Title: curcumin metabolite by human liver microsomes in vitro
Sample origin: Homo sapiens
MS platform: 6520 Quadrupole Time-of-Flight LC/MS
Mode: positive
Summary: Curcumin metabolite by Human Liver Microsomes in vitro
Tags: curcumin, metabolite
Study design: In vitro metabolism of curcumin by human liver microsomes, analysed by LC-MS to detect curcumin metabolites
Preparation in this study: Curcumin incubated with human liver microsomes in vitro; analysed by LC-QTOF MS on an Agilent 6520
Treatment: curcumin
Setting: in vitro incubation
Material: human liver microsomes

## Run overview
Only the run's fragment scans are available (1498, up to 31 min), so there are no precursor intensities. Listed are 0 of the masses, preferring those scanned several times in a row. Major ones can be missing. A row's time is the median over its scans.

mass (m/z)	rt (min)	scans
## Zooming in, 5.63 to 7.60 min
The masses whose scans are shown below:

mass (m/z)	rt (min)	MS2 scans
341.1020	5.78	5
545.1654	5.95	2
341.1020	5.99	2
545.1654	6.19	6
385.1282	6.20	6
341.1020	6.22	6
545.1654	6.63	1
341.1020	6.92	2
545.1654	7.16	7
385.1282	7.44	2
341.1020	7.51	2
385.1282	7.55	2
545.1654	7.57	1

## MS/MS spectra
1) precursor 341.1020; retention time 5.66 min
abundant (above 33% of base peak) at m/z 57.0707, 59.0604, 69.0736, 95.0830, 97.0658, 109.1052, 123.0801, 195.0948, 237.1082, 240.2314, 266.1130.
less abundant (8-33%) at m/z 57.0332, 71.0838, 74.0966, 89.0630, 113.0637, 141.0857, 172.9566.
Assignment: Low-mass fragments fit 74.0966 C4H12N+, 59.0604 C2H7N2+, 57.0707 C4H9+, 57.0332 C3H5O+. Formula: undetermined. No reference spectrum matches.

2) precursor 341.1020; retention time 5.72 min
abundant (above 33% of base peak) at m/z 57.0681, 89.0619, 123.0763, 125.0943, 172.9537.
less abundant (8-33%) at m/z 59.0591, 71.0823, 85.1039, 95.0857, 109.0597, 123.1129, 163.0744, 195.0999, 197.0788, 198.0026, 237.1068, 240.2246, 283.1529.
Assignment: Low-mass fragments fit 95.0857 C7H11+. Formula: undetermined. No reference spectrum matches.

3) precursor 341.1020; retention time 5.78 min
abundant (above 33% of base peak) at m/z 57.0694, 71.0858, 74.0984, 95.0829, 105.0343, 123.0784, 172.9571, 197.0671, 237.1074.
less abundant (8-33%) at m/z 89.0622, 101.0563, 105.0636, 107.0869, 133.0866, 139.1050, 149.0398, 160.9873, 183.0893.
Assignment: Low-mass fragments fit 71.0858 C5H11+, 57.0694 C4H9+. Formula: undetermined. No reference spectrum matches.

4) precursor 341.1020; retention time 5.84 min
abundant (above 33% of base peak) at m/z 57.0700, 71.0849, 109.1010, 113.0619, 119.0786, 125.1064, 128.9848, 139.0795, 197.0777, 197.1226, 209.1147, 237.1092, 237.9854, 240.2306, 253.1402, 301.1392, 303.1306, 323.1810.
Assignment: Low-mass fragments fit 125.1064 C7H13N2+, 109.1010 C8H13+, 71.0849 C5H11+, 57.0700 C4H9+. Formula: undetermined. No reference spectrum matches.

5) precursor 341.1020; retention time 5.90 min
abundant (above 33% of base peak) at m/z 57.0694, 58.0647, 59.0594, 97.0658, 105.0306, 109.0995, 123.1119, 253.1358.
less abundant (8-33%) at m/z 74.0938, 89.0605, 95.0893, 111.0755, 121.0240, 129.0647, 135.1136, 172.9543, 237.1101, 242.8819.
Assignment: Low-mass fragments fit 129.0647 C5H9N2O2+, 89.0605 C4H9O2+, 59.0594 C2H7N2+, 58.0647 C3H8N+, 57.0694 C4H9+. Often a marker: 89.0605 (polyethylene glycol unit); isomers are possible. Formula: undetermined. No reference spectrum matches.

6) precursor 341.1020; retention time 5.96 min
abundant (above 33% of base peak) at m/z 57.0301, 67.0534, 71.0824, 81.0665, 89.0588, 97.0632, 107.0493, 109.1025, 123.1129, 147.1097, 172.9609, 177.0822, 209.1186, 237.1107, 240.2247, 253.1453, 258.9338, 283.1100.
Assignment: Low-mass fragments fit 107.0493 C7H7O+, 89.0588 C4H9O2+, 67.0534 C5H7+. Often a marker: 89.0588 (polyethylene glycol unit); isomers are possible. Formula: undetermined. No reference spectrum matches.

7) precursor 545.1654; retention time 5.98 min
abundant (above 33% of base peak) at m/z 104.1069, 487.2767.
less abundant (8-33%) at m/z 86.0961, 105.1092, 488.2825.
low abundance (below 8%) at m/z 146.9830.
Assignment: Low-mass fragments fit 104.1069 C5H14NO+, 86.0961 C5H12N+. Often a marker: 104.1069 (choline); isomers are possible. Formula: undetermined. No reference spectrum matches.

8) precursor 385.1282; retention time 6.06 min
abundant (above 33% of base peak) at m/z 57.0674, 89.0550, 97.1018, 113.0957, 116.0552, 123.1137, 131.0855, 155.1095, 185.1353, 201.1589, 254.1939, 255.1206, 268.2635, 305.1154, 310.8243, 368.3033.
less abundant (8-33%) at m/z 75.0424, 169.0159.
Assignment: Ion formula probably C21H21O7+. Some main peaks are unassigned, so the spectrum may be mixed.

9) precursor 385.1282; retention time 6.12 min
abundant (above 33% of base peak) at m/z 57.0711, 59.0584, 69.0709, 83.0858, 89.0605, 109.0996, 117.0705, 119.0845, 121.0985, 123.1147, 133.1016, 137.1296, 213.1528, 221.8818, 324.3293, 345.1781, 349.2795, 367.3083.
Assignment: Ion formula probably C21H21O7+. Some main peaks are unassigned, so the spectrum may be mixed.

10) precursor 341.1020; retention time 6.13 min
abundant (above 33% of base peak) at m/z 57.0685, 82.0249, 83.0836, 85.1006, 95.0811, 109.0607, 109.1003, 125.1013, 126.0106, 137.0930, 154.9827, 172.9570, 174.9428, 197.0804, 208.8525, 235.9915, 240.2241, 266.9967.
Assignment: Low-mass fragments fit 109.1003 C8H13+, 85.1006 C6H13+. Formula: undetermined. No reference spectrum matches.

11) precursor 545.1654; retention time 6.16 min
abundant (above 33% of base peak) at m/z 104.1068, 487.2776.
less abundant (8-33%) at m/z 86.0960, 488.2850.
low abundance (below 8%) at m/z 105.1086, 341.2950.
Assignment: Low-mass fragments fit 104.1068 C5H14NO+, 86.0960 C5H12N+. Often a marker: 104.1068 (choline); isomers are possible. Formula: undetermined. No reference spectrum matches.

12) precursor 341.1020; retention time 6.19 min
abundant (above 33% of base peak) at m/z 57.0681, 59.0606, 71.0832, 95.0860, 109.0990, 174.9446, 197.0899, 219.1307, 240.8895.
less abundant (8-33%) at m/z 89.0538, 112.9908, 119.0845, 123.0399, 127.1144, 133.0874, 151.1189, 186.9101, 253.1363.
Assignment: Low-mass fragments fit 119.0845 C9H11+, 95.0860 C7H11+, 59.0606 C2H7N2+. Formula: undetermined. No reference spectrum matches.

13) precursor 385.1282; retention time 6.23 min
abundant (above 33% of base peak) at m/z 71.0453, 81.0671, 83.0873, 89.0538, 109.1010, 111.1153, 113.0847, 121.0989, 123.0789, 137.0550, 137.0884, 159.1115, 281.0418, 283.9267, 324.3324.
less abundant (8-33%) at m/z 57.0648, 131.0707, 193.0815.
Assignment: Low-mass fragments fit 131.0707 C6H11O3+, 109.1010 C8H13+. Formula: undetermined. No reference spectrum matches.

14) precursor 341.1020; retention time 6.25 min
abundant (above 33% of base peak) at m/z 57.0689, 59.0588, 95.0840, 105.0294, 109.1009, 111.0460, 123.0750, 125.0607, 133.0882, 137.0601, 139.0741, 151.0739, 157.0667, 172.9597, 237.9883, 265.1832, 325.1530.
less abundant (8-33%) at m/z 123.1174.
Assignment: Ion formula probably C19H17O6+. Some main peaks are unassigned, so the spectrum may be mixed.

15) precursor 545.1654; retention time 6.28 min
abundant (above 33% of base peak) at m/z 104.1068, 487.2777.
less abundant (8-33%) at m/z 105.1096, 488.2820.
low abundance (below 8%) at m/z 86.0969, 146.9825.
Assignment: Low-mass fragments fit 104.1068 C5H14NO+, 86.0969 C5H12N+. Often a marker: 104.1068 (choline); isomers are possible. Formula: undetermined. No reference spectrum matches.

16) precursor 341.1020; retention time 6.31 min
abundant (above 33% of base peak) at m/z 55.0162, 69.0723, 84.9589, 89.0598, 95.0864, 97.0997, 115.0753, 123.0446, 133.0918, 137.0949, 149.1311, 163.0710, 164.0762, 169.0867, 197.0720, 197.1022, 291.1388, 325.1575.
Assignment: Low-mass fragments fit 123.0446 C7H7O2+, 115.0753 C6H11O2+, 89.0598 C4H9O2+. Often a marker: 89.0598 (polyethylene glycol unit); isomers are possible. Formula: undetermined. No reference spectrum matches.

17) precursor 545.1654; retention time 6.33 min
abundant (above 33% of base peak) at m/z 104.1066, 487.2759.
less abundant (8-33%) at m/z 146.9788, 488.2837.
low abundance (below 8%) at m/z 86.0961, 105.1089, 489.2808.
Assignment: Low-mass fragments fit 104.1066 C5H14NO+, 86.0961 C5H12N+. Often a marker: 104.1066 (choline); isomers are possible. Formula: undetermined. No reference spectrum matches.

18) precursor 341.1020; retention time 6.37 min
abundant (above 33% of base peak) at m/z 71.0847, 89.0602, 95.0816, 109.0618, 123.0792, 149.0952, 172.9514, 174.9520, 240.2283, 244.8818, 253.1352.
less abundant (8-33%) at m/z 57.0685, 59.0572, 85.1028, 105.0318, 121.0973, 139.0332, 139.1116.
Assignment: Low-mass fragments fit 139.1116 C9H15O+, 89.0602 C4H9O2+, 71.0847 C5H11+. Often a marker: 89.0602 (polyethylene glycol unit); isomers are possible. Formula: undetermined. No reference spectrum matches.

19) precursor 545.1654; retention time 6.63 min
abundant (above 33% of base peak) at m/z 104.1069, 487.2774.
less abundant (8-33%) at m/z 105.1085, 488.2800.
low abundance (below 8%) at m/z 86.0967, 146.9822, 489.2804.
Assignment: Low-mass fragments fit 104.1069 C5H14NO+, 86.0967 C5H12N+. Often a marker: 104.1069 (choline); isomers are possible. Formula: undetermined. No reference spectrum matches.

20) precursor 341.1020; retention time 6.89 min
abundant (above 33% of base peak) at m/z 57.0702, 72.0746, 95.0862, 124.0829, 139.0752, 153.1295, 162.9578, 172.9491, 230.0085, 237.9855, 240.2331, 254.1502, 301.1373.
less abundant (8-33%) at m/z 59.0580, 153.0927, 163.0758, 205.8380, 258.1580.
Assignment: Ion formula probably C19H17O6+. Some main peaks are unassigned, so the spectrum may be mixed.

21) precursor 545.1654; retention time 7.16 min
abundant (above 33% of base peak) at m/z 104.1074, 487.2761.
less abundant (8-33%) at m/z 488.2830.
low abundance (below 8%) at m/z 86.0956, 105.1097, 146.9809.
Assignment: Low-mass fragments fit 104.1074 C5H14NO+, 86.0956 C5H12N+. Often a marker: 104.1074 (choline); isomers are possible. Formula: undetermined. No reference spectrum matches.

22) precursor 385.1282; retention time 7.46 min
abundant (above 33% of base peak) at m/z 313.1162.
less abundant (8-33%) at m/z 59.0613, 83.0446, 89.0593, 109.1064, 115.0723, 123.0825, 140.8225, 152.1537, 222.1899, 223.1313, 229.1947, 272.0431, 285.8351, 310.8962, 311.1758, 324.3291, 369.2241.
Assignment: Low-mass fragments fit 89.0593 C4H9O2+. Formula: undetermined. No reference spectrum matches.

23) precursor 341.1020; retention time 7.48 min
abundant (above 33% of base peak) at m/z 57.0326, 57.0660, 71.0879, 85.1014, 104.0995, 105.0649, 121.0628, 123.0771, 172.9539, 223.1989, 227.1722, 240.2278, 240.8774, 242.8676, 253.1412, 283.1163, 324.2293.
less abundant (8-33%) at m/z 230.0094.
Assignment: Low-mass fragments fit 105.0649 C3H9N2O2+, 85.1014 C6H13+, 57.0326 C3H5O+. Formula: undetermined. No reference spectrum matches.

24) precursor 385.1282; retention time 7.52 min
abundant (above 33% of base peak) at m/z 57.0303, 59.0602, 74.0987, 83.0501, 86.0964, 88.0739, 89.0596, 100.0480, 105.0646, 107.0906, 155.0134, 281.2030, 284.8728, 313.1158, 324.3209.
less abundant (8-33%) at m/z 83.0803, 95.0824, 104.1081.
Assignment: Ion formula probably C14H21N6O5S+. This spectrum alone may not be enough to confirm it.

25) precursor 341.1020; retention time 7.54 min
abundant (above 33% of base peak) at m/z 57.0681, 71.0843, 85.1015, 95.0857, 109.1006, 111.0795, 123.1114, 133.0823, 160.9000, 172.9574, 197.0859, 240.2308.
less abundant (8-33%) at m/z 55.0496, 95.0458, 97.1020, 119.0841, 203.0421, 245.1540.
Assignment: Low-mass fragments fit 109.1006 C8H13+, 95.0857 C7H11+, 85.1015 C6H13+, 71.0843 C5H11+. Formula: undetermined. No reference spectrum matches.

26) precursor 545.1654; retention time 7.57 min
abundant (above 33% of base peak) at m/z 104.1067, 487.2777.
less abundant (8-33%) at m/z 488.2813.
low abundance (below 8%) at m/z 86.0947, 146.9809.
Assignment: Ion formula probably C27H29O12+. This spectrum alone may not be enough to confirm it. Some main peaks are unassigned, so the spectrum may be mixed.

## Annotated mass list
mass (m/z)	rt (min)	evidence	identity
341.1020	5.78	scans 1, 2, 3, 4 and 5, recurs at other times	unlabelled (perhaps background, or a peak's tail)
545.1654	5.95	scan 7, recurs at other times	unlabelled (perhaps background, or a peak's tail)
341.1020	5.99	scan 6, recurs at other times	unlabelled (perhaps background, or a peak's tail)
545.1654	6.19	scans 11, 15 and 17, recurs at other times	unlabelled (perhaps background, or a peak's tail)
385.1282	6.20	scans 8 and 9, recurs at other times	tentatively C21H21O7+ (the spectrum may be mixed) (perhaps background, or a peak's tail)
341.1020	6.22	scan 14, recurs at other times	tentatively C19H17O6+ (the spectrum may be mixed) (perhaps background, or a peak's tail)
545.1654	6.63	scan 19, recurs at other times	unlabelled (perhaps background, or a peak's tail)
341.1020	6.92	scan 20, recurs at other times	tentatively C19H17O6+ (the spectrum may be mixed) (perhaps background, or a peak's tail)
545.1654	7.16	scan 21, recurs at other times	unlabelled (perhaps background, or a peak's tail)
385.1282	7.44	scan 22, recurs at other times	unlabelled (perhaps background, or a peak's tail)
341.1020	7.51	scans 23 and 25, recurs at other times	unlabelled (perhaps background, or a peak's tail)
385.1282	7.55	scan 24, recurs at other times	tentatively C14H21N6O5S+ (perhaps background, or a peak's tail)
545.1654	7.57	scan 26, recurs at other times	tentatively C27H29O12+ (the spectrum may be mixed) (perhaps background, or a peak's tail)